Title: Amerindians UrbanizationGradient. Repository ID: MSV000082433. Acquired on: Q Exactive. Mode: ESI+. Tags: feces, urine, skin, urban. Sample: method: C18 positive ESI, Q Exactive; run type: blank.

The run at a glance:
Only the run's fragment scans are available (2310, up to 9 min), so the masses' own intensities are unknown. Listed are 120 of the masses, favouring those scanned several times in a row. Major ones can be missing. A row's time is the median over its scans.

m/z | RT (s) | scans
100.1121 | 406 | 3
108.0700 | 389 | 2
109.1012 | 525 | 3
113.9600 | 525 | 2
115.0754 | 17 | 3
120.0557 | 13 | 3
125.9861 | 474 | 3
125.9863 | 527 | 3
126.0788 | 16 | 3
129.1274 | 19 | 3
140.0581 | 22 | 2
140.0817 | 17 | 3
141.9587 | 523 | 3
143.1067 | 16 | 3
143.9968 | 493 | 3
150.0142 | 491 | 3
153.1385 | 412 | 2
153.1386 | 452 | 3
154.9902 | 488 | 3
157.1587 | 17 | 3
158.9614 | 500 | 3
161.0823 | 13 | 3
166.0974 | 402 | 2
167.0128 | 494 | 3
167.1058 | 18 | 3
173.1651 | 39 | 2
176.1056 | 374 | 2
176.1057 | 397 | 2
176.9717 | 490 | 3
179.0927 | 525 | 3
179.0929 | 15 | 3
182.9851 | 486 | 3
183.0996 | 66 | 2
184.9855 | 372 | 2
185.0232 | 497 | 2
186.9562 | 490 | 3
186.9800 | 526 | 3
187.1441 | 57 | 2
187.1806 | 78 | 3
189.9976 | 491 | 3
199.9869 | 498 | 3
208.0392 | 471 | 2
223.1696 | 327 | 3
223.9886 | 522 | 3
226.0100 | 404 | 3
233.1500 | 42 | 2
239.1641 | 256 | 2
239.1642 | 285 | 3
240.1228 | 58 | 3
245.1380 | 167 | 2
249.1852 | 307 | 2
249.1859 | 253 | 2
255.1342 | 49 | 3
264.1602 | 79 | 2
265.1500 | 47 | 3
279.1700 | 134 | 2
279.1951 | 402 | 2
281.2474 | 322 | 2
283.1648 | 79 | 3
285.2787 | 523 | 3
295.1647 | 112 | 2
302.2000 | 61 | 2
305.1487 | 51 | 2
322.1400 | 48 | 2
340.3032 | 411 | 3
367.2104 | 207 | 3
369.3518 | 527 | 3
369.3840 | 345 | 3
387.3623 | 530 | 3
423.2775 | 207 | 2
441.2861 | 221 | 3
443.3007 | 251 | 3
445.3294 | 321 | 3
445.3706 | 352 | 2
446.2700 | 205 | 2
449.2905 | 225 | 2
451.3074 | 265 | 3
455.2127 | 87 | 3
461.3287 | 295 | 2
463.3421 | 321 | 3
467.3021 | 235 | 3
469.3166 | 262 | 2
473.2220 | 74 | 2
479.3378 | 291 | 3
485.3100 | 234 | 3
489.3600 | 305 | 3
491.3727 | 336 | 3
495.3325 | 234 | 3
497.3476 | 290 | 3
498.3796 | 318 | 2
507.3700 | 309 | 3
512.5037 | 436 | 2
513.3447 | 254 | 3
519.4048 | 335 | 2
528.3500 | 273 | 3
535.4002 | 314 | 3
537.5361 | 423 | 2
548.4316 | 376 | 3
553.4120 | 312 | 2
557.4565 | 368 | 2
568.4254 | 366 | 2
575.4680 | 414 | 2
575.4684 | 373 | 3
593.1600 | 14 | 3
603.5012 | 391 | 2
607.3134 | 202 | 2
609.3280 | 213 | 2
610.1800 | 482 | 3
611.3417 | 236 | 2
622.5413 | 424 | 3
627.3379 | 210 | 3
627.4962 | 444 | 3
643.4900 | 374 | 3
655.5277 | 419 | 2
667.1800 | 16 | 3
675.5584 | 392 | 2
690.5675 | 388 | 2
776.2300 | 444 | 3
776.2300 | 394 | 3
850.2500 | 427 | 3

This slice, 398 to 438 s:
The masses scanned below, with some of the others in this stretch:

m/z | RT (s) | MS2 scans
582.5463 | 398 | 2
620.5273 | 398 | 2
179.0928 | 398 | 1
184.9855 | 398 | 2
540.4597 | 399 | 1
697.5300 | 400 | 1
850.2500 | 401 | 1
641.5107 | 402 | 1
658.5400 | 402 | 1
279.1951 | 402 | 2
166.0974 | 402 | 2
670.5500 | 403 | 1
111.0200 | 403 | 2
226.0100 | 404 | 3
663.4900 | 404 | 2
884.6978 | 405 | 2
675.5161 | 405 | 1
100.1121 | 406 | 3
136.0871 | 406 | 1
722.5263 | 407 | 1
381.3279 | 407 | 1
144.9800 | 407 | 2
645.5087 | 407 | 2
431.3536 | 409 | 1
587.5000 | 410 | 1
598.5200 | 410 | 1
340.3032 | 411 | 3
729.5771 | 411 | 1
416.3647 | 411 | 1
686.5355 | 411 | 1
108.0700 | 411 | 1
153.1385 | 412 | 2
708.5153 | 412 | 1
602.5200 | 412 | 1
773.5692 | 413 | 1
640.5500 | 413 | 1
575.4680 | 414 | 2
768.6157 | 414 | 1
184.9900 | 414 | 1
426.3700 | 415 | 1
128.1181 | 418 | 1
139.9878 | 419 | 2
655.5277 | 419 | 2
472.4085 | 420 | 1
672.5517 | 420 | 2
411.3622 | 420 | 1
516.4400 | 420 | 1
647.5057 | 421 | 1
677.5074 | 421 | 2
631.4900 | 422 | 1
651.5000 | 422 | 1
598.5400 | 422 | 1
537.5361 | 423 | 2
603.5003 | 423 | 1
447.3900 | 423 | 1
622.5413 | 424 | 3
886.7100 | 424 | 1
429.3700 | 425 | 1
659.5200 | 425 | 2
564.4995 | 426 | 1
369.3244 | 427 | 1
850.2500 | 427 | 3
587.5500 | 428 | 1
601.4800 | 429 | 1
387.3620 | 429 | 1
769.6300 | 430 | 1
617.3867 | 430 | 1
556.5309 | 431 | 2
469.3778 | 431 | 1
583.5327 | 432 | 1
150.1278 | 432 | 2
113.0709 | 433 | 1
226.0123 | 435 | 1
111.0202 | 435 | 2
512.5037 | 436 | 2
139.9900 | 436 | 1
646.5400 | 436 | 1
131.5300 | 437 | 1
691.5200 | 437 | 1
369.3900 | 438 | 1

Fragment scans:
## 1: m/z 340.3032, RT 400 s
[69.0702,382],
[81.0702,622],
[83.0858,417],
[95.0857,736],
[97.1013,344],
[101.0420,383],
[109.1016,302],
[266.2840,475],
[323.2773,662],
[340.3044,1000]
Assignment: Ion formula probably C21H42NS+.
Peaks:
- m/z 340.3044 precursor
- m/z 323.2773 C21H39S+ (NH3 lost)
- m/z 266.2840 C18H36N+ (C3H6S lost)
- m/z 109.1016 C8H13+
- m/z 101.0420 C5H9S+
- m/z 97.1013 C7H13+
- m/z 95.0857 C7H11+
- m/z 83.0858 C6H11+
- m/z 81.0702 C6H9+
- m/z 69.0702 C5H9+

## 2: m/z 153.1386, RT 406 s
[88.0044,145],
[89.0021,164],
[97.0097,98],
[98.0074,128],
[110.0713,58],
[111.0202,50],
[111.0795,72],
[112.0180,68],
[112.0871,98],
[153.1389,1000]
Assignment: Composition C9H17N2+; not identified further. This ion alone may not settle the call.

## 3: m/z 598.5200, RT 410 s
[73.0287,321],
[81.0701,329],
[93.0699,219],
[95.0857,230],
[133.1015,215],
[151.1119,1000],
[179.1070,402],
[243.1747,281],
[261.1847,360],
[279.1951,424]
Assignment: Low-mass fragments fit 95.0857 C7H11+, 93.0699 C7H9+, 81.0701 C6H9+, 73.0287 C3H5O2+. Formula: undetermined. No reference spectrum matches.

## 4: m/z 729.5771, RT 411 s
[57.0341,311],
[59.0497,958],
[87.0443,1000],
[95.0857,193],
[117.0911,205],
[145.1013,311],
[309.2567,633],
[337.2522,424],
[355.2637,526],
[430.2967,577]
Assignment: Ion formula probably C44H77N2O6+. This ion alone may not settle the call.
Peaks:
- m/z 430.2967 C26H40NO4+
- m/z 355.2637 C24H35O2+
- m/z 337.2522 C24H33O+
- m/z 309.2567 C23H33+
- m/z 145.1013 C11H13+
- m/z 117.0911 C6H13O2+
- m/z 95.0857 C7H11+
- m/z 87.0443 C4H7O2+
- m/z 59.0497 C3H7O+
- m/z 57.0341 C3H5O+

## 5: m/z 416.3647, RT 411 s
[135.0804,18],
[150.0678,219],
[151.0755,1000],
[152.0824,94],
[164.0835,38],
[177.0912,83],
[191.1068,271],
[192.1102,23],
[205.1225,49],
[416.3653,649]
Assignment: Tentative formulas, best first: C24H51NO2P+, score 0.08. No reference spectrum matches.

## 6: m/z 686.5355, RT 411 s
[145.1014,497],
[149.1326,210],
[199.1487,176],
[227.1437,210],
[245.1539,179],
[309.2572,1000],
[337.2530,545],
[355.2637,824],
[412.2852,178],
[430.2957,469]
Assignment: Likely formula C42H71NO6 ([M+H]+, ion C42H72NO6+). Likely class: Steroids and steroid derivatives.
Candidates for C42H71NO6 [M+H]+, with the chance of each:
- CCCCCCCCCCCCCCCC(=O)OC1CCC2(C)C(CCC3C2CC(=O)C2(C)C(C(C)CCC(=O)NCC(=O)O)CCC32)C1 (in silico) 18%
- none of these 82%
Peaks:
- m/z 430.2957 C26H40NO4+
- m/z 412.2852 C26H38NO3+
- m/z 355.2637 C24H35O2+
- m/z 337.2530 C24H33O+
- m/z 309.2572 C23H33+
- m/z 245.1539 C16H21O2+
- m/z 227.1437 C16H19O+
- m/z 199.1487 C15H19+
- m/z 149.1326 C11H17+
- m/z 145.1014 C11H13+

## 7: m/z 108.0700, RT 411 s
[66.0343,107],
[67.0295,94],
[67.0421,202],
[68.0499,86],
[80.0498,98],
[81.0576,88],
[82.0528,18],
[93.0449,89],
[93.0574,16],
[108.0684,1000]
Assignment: Low-mass fragments fit 93.0449 C5H5N2+, 80.0498 C5H6N+, 68.0499 C4H6N+, 67.0295 C3H3N2+, 66.0343 C4H4N+. Formula: undetermined. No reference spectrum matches.

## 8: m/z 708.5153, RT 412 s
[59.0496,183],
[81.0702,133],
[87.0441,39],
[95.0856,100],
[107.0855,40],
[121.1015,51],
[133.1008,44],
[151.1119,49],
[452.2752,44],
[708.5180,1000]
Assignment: Elutes with scan 6, and the two masses fit one molecule, C42H71NO6, as [M+H]+ there and [M+Na]+ here. Without that clue: Low-mass fragments fit 107.0855 C8H11+, 95.0856 C7H11+, 87.0441 C4H7O2+, 81.0702 C6H9+, 59.0496 C3H7O+. Tentative formulas, best first: C37H75NO9P+, score 0.47. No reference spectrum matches.

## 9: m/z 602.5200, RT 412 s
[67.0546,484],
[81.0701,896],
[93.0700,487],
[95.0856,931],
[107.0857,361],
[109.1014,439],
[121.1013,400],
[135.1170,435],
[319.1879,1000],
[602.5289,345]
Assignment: Low-mass fragments fit 135.1170 C10H15+, 109.1014 C8H13+, 107.0857 C8H11+, 95.0856 C7H11+, 93.0700 C7H9+, 81.0701 C6H9+, 67.0546 C5H7+. Formula: undetermined. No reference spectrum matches.

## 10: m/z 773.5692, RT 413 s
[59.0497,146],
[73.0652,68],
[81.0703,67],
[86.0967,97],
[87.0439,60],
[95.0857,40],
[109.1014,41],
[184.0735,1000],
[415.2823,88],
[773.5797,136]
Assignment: Low-mass fragments fit 87.0439 C4H7O2+, 86.0967 C5H12N+, 81.0703 C6H9+, 73.0652 C4H9O+, 59.0497 C3H7O+. Formula: undetermined. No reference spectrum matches.

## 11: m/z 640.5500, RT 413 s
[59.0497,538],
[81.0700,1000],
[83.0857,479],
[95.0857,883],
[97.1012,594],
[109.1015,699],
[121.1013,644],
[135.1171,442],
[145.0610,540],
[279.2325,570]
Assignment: Ion formula probably C38H74NO6+.
Peaks:
- m/z 279.2325 C18H31O2+
- m/z 135.1171 C10H15+
- m/z 109.1015 C8H13+
- m/z 97.1012 C7H13+
- m/z 95.0857 C7H11+
- m/z 83.0857 C6H11+
- m/z 81.0700 C6H9+
- m/z 59.0497 C3H7O+

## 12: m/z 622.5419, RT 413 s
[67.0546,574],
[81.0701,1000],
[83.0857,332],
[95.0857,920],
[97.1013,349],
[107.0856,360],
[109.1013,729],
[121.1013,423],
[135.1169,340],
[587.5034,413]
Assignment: Ion formula probably C38H72NO5+.
Peaks:
- m/z 587.5034 C38H67O4+ (H2O + NH3 lost)
- m/z 135.1169 C10H15+
- m/z 109.1013 C8H13+
- m/z 107.0856 C8H11+
- m/z 97.1013 C7H13+
- m/z 95.0857 C7H11+
- m/z 83.0857 C6H11+
- m/z 81.0701 C6H9+
- m/z 67.0546 C5H7+

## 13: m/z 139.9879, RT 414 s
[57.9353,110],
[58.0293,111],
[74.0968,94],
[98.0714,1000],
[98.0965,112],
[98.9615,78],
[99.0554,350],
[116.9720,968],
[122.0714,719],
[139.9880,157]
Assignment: Reads as inorganic or metal-containing ion. This scan alone may not settle the call.

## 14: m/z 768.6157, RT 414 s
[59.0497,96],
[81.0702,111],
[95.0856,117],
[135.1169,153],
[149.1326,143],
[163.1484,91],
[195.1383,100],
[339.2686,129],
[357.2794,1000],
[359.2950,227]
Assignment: Tentatively CC(CCC(=O)O)C1CCC2C3CCC4CC(OC(=O)CCC(C)C5CCC6C7C(O)CC8CC(O)CCC8(C)C7CCC56C)CCC4(C)C3CCC12C or a related isomer (C48H78O6, [M+NH4]+). Likely class: Steroids and steroid derivatives.
Candidates for C48H78O6 [M+NH4]+, with the chance of each:
- CC(CCC(=O)O)C1CCC2C3CCC4CC(OC(=O)CCC(C)C5CCC6C7C(O)CC8CC(O)CCC8(C)C7CCC56C)CCC4(C)C3CCC12C 6%
- CC(CCC(=O)O)C1CCC2C3CCC4CC(OC(=O)CCC(C)C5CCC6C7CC(O)C8CC(O)CCC8(C)C7CCC56C)CCC4(C)C3CCC12C 5%
- CC(CCC(=O)OC1CCC2(C)C(C1)CC(O)C1C2CCC2(C)C(C(C)CCC(=O)O)CCC12)C1CCC2C3C(O)CC4CCCCC4(C)C3CCC12C 4%
- none of these 85%
Peaks:
- m/z 359.2950 C24H39O2+
- m/z 357.2794 C24H37O2+
- m/z 339.2686 C24H35O+
- m/z 195.1383 C12H19O2+
- m/z 163.1484 C12H19+
- m/z 149.1326 C11H17+
- m/z 135.1169 C10H15+
- m/z 95.0856 C7H11+
- m/z 81.0702 C6H9+
- m/z 59.0497 C3H7O+

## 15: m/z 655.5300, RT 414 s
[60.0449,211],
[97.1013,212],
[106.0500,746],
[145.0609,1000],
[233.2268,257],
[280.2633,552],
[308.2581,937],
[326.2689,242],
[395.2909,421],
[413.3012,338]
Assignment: Likely formula C37H70N2O7 ([M+H]+, ion C37H71N2O7+).
Peaks:
- m/z 413.3012 C22H41N2O5+
- m/z 395.2909 C22H39N2O4+
- m/z 326.2689 C19H36NO3+
- m/z 308.2581 C19H34NO2+
- m/z 280.2633 C18H34NO+
- m/z 233.2268 C17H29+
- m/z 145.0609 C5H9N2O3+
- m/z 106.0500 C3H8NO3+
- m/z 97.1013 C7H13+
- m/z 60.0449 C2H6NO+

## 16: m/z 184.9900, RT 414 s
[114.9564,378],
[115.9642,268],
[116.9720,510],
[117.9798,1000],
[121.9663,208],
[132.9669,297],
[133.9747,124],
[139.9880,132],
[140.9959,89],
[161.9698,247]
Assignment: Reads as inorganic or metal-containing ion.

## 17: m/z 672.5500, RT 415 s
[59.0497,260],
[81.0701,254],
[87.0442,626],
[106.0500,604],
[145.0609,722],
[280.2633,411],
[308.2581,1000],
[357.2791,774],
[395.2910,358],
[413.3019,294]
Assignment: Appears at about the same time as scan 15, and the two masses fit one molecule, C37H70N2O7, as [M+H]+ there and [M+NH4]+ here. Tentatively CC(C)CCCCCCCCCCCC(=O)OC(CCCCCCCCCCCC(C)C)CC(=O)NCC(=O)NC(CO)C(=O)O or a related isomer (C37H70N2O7, [M+NH4]+). Likely class: Carboxylic acids and derivatives.
Candidates for C37H70N2O7 [M+NH4]+, with the chance of each:
- CC(C)CCCCCCCCCCCC(=O)OC(CCCCCCCCCCCC(C)C)CC(=O)NCC(=O)NC(CO)C(=O)O 20%
- none of these 80%
Peaks:
- m/z 413.3019 C22H41N2O5+
- m/z 357.2791 C24H37O2+
- m/z 308.2581 C19H34NO2+
- m/z 280.2633 C18H34NO+
- m/z 145.0609 C5H9N2O3+
- m/z 106.0500 C3H8NO3+
- m/z 87.0442 C4H7O2+
- m/z 81.0701 C6H9+
- m/z 59.0497 C3H7O+

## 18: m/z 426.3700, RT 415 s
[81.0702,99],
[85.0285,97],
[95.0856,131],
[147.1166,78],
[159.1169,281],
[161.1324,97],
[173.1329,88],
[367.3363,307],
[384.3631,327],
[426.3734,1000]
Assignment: Ion formula probably C29H48NO+. Likely class: Steroids and steroid derivatives.
Candidates, with the chance of each:
- CC(=O)NC1CCC2(C)C(=CC=C3C2CCC2(C)C3CCC2C(C)CCCC(C)C)C1 as [M+H]+ 7%
- CC(=O)NC1CC2C3CCC(C(C)CCCC(C)C)C3(C)CCC2C2(C)CCC(O)CC12O as [M+H-2H2O]+ 4%
- none of these 89%
Peaks:
- m/z 426.3734 precursor
- m/z 384.3631 C27H46N+ (C2H2O lost)
- m/z 367.3363 C27H43+ (C2H5NO lost)
- m/z 173.1329 C13H17+
- m/z 161.1324 C12H17+
- m/z 159.1169 C12H15+
- m/z 147.1166 C11H15+
- m/z 95.0856 C7H11+
- m/z 81.0702 C6H9+

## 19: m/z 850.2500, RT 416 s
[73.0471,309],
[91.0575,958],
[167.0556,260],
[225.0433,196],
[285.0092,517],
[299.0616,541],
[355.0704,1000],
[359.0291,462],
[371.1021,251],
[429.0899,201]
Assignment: Reads as siloxane background ion.

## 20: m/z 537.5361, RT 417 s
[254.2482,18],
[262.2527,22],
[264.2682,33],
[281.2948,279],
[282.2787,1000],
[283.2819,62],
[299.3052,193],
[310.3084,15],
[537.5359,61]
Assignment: Tentatively N-[2-(hexadecanoylamino)ethyl]hexadecanamide, CCCCCCCCCCCCCCCC(=O)NCCNC(=O)CCCCCCCCCCCCCCC or a related isomer (C34H68N2O2, [M+H]+). Likely class: Fatty Acyls.
Peaks:
- m/z 537.5359 precursor
- m/z 299.3052 C18H39N2O+
- m/z 282.2787 C18H36NO+
- m/z 281.2948 C18H37N2+

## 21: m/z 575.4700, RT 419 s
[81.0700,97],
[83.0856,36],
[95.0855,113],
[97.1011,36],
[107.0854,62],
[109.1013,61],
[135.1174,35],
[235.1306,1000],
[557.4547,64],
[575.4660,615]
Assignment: Ion formula probably C36H63O5+. This spectrum alone may not be enough to confirm it.

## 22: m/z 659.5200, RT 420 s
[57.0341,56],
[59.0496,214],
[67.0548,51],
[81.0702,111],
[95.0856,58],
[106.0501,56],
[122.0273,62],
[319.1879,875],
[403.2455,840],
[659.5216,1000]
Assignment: Ion formula probably C39H72NaO6+. This scan alone may not settle the call.
Candidates for C39H72O6 [M+Na]+, with the chance of each:
- CCCCCCC(O)CC=CCCCCCCCC(=O)OCCCOC(=O)CCCCCCCC=CCC(O)CCCCCC 7%
- CCCCCCCCC1OC1CCCCCCCC(=O)OCC(C)OC(=O)CCCCCCCC1OC1CCCCCCCC 3%
- none of these 90%
Peaks:
- m/z 659.5216 precursor
- m/z 403.2455 C22H36NaO5+
- m/z 319.1879 C17H28NaO4+
- m/z 95.0856 C7H11+
- m/z 81.0702 C6H9+
- m/z 67.0548 C5H7+
- m/z 59.0496 C3H7O+
- m/z 57.0341 C3H5O+

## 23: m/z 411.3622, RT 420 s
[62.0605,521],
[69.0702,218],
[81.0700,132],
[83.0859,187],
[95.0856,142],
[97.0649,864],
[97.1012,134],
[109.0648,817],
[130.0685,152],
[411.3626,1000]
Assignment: Ion formula probably C29H47O+. Likely class: Steroids and steroid derivatives.
Candidates for C29H46O [M+H]+, with the chance of each:
- Stigmasta-4,22-dien-3-one, CCC(C=CC(C)C1CCC2C3CCC4=CC(=O)CCC4(C)C3CCC12C)C(C)C 20%
- C=C(CCC(C)C1CCC2C3CCC4=CC(=O)CCC4(C)C3CCC12C)C(C)(C)C 5%
- C=C(CCC(C)C1CCC2C3CCC4=CC(=O)CCC4(C)C3CCC12C)C(C)CC 4%
- none of these 71%
Peaks:
- m/z 411.3626 precursor
- m/z 109.0648 C7H9O+
- m/z 97.1012 C7H13+
- m/z 97.0649 C6H9O+
- m/z 95.0856 C7H11+
- m/z 83.0859 C6H11+
- m/z 81.0700 C6H9+
- m/z 69.0702 C5H9+

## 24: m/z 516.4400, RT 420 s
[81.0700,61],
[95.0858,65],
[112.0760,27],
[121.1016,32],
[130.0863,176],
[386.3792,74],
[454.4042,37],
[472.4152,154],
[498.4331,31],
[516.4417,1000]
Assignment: Ion formula probably C33H58NO3+.
Peaks:
- m/z 516.4417 precursor
- m/z 498.4331 C33H56NO2+ (H2O lost)
- m/z 472.4152 C31H54NO2+ (C2H4O lost)
- m/z 454.4042 C31H52NO+ (C2H6O2 lost)
- m/z 386.3792 C27H48N+
- m/z 130.0863 C6H12NO2+
- m/z 112.0760 C6H10NO+
- m/z 95.0858 C7H11+
- m/z 81.0700 C6H9+

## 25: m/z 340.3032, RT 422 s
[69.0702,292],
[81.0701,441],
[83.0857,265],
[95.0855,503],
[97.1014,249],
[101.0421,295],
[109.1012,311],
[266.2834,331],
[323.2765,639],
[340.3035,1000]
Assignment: Ion formula probably C21H42NS+.
Peaks:
- m/z 340.3035 precursor
- m/z 323.2765 C21H39S+ (NH3 lost)
- m/z 266.2834 C18H36N+ (C3H6S lost)
- m/z 109.1012 C8H13+
- m/z 101.0421 C5H9S+
- m/z 97.1014 C7H13+
- m/z 95.0855 C7H11+
- m/z 83.0857 C6H11+
- m/z 81.0701 C6H9+
- m/z 69.0702 C5H9+

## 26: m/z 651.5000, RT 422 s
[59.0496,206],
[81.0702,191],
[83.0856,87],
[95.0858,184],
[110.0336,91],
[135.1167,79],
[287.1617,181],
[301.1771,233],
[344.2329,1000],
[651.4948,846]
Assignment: Low-mass fragments fit 135.1167 C10H15+, 95.0858 C7H11+, 83.0856 C6H11+, 81.0702 C6H9+, 59.0496 C3H7O+. Formula: undetermined. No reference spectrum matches.

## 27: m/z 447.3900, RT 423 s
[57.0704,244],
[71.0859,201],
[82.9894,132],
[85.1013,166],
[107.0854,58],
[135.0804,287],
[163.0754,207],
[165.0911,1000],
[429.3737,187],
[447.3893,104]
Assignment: Low-mass fragments fit 107.0854 C8H11+, 85.1013 C6H13+, 71.0859 C5H11+, 57.0704 C4H9+. Tentative formulas, best first: C23H51N4O4+, score 0.42. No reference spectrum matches.

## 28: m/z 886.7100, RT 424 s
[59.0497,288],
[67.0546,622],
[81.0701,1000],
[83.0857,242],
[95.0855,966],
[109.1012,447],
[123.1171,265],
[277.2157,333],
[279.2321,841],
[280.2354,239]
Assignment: Low-mass fragments fit 123.1171 C9H15+, 109.1012 C8H13+, 95.0855 C7H11+, 83.0857 C6H11+, 81.0701 C6H9+, 67.0546 C5H7+, 59.0497 C3H7O+. Formula: undetermined. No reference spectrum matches.

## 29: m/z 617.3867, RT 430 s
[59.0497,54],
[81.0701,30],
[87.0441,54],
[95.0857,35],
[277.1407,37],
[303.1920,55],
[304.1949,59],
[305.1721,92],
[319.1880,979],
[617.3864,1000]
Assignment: Low-mass fragments fit 87.0441 C4H7O2+, 59.0497 C3H7O+. Formula: undetermined. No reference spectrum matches.

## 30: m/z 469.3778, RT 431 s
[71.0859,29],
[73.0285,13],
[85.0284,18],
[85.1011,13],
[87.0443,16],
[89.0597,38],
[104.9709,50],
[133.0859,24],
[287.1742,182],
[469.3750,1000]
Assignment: Likely formula C26H55O3P ([M+Na]+, ion C26H55NaO3P+).
Candidates for C26H55O3P [M+Na]+, with the chance of each:
- ditridecyl hydrogen phosphite, CCCCCCCCCCCCCOP(O)OCCCCCCCCCCCCC 33%
- bis(11-methyldodecyl) hydrogen phosphite, CC(C)CCCCCCCCCCOP(O)OCCCCCCCCCCC(C)C 11%
- none of these 56%
Peaks:
- m/z 469.3750 precursor
- m/z 287.1742 C13H29NaO3P+
- m/z 104.9709 H3NaO3P+
- m/z 85.1011 C6H13+
- m/z 71.0859 C5H11+

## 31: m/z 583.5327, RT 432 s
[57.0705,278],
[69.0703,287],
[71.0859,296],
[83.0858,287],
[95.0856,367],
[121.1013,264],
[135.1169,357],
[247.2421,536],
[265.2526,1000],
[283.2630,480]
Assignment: Likely formula C36H70O5 ([M+H]+, ion C36H71O5+). Likely class: Fatty Acyls.
Candidates for C36H70O5 [M+H]+, with the chance of each:
- 12-(12-hydroxyoctadecanoyloxy)octadecanoic acid, CCCCCCC(O)CCCCCCCCCCC(=O)OC(CCCCCC)CCCCCCCCCCC(=O)O 16%
- 12-(7-hydroxyoctadecanoyloxy)octadecanoic acid, CCCCCCCCCCCC(O)CCCCCC(=O)OC(CCCCCC)CCCCCCCCCCC(=O)O 5%
- 8-hydroxyoctadecanoyl 8-hydroxyoctadecanoate, CCCCCCCCCCC(O)CCCCCCC(=O)OC(=O)CCCCCCC(O)CCCCCCCCCC 3%
- none of these 76%
Peaks:
- m/z 283.2630 C18H35O2+
- m/z 265.2526 C18H33O+
- m/z 247.2421 C18H31+
- m/z 135.1169 C10H15+
- m/z 95.0856 C7H11+
- m/z 83.0858 C6H11+
- m/z 71.0859 C5H11+
- m/z 69.0703 C5H9+
- m/z 57.0705 C4H9+

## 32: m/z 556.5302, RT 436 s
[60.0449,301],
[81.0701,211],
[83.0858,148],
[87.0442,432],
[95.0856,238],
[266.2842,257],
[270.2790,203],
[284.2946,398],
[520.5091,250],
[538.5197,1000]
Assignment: Likely formula C34H69NO4 ([M+H]+, ion C34H70NO4+).
Peaks:
- m/z 538.5197 C34H68NO3+ (H2O lost)
- m/z 520.5091 C34H66NO2+ (2 H2O lost)
- m/z 284.2946 C18H38NO+
- m/z 270.2790 C17H36NO+
- m/z 266.2842 C18H36N+
- m/z 95.0856 C7H11+
- m/z 87.0442 C4H7O2+
- m/z 83.0858 C6H11+
- m/z 81.0701 C6H9+
- m/z 60.0449 C2H6NO+

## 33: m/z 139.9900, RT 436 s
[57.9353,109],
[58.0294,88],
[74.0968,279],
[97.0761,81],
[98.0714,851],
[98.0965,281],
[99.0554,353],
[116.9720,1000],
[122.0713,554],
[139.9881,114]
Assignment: Formula: undetermined. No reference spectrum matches.

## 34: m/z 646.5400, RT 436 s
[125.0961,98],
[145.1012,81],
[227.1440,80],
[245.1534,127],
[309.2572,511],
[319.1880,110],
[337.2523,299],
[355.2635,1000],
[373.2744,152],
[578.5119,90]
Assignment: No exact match. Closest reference: *OC1CCC2(C)C(CCC3C2CC(=O)C2(C)C(C(C)CCC(=O)O)CCC32)C1 with * = one 18:1 acyl chain ([M+NH4]+ 672.5562), shifted by -26.0157 (-C2H2). So [M+NH4]+ of C40H68O5. Likely change: C2H2 fewer. The scaffold is a hypothesis.
Peaks:
- m/z 373.2744 C24H37O3+
- m/z 355.2635 C24H35O2+
- m/z 337.2523 C24H33O+
- m/z 309.2572 C23H33+
- m/z 245.1534 C16H21O2+
- m/z 227.1440 C16H19O+
- m/z 145.1012 C11H13+
- m/z 125.0961 C8H13O+

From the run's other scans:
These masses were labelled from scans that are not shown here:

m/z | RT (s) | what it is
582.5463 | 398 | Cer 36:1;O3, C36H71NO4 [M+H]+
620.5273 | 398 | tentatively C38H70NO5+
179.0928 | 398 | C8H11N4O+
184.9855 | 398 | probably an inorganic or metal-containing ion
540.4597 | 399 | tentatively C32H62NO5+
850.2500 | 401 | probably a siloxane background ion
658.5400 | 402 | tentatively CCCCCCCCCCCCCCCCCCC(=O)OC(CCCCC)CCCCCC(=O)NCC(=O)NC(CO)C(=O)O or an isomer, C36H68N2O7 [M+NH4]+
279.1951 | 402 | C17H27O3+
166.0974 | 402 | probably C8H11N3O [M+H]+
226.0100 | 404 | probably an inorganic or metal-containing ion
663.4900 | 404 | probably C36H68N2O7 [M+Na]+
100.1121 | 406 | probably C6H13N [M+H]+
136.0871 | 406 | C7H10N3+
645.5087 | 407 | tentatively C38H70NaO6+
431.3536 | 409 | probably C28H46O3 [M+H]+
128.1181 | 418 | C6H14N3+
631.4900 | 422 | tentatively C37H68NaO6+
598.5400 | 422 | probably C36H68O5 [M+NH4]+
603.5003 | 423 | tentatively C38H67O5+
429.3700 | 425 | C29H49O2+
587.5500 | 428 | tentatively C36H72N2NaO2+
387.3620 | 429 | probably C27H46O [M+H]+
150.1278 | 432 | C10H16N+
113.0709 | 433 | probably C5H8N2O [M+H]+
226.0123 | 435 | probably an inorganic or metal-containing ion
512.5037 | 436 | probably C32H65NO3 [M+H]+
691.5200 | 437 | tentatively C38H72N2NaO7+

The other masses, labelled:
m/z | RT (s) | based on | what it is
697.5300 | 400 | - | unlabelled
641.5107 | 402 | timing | probably [M+H]+ of the molecule that gives 658.5400 (C36H68N2O7)
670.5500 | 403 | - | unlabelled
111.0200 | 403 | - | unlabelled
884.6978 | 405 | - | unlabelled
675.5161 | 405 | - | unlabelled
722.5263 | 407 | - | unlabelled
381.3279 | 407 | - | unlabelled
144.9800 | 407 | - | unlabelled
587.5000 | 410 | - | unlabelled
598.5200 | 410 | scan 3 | unlabelled
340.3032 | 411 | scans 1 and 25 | tentatively C21H42NS+
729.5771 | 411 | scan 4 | tentatively C44H77N2O6+
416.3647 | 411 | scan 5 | unlabelled
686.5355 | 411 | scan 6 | probably C42H71NO6 [M+H]+
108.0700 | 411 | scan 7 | unlabelled
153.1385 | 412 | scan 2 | probably C9H17N2+
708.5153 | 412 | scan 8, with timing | probably [M+Na]+ of the molecule that gives 686.5355 (C42H71NO6)
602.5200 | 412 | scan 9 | unlabelled
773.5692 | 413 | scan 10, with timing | probably [M+Na]+ of the molecule that gives 768.6157 (C48H78O6)
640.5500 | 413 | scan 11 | tentatively C38H74NO6+
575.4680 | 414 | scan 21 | tentatively C36H63O5+
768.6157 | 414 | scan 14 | tentatively CC(CCC(=O)O)C1CCC2C3CCC4CC(OC(=O)CCC(C)C5CCC6C7C(O)CC8CC(O)CCC8(C)C7CCC56C)CCC4(C)C3CCC12C or an isomer, C48H78O6 [M+NH4]+
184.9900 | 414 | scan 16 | probably an inorganic or metal-containing ion
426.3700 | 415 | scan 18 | tentatively C29H48NO+
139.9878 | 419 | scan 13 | probably an inorganic or metal-containing ion
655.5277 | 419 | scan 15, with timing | probably [M+H]+ of the molecule that gives 672.5517 (C37H70N2O7)
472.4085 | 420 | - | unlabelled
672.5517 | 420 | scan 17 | tentatively CC(C)CCCCCCCCCCCC(=O)OC(CCCCCCCCCCCC(C)C)CC(=O)NCC(=O)NC(CO)C(=O)O or an isomer, C37H70N2O7 [M+NH4]+
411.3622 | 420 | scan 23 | tentatively C29H47O+
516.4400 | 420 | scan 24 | tentatively C33H58NO3+
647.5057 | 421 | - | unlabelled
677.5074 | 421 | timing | probably [M+Na]+ of the molecule that gives 672.5517 (C37H70N2O7)
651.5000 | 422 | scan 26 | unlabelled
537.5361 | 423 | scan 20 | tentatively N-[2-(hexadecanoylamino)ethyl]hexadecanamide or an isomer, C34H68N2O2 [M+H]+, usually a lab contaminant
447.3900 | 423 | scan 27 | unlabelled
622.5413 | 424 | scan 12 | tentatively C38H72NO5+
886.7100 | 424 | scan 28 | unlabelled
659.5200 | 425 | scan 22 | tentatively C39H72NaO6+
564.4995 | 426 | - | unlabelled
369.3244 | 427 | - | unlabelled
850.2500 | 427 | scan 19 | probably a siloxane background ion
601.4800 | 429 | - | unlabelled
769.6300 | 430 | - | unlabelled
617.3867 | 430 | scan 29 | unlabelled
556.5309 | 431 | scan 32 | probably C34H69NO4 [M+H]+
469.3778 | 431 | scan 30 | probably C26H55O3P [M+Na]+
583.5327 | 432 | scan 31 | probably C36H70O5 [M+H]+
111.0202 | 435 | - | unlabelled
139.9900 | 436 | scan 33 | unlabelled
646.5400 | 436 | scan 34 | probably C40H68O5 [M+NH4]+
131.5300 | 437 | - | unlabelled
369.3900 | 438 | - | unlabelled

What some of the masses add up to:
- At 402 s, 2 masses probably come from one molecule, tentatively CCCCCCCCCCCCCCCCCCC(=O)OC(CCCCC)CCCCCC(=O)NCC(=O)NC(CO)C(=O)O or an isomer (C36H68N2O7): 658.5400 [M+NH4]+ and 641.5107 [M+H]+.
- At 411 s, 2 masses probably come from one molecule, C42H71NO6: 686.5355 [M+H]+ and 708.5153 [M+Na]+.
- At 414 s, 2 masses probably come from one molecule, tentatively CC(CCC(=O)O)C1CCC2C3CCC4CC(OC(=O)CCC(C)C5CCC6C7C(O)CC8CC(O)CCC8(C)C7CCC56C)CCC4(C)C3CCC12C or an isomer (C48H78O6): 768.6157 [M+NH4]+ and 773.5692 [M+Na]+.
- At 420 s, 3 masses probably come from one molecule, tentatively CC(C)CCCCCCCCCCCC(=O)OC(CCCCCCCCCCCC(C)C)CC(=O)NCC(=O)NC(CO)C(=O)O or an isomer (C37H70N2O7): 672.5517 [M+NH4]+, 655.5277 [M+H]+ and 677.5074 [M+Na]+.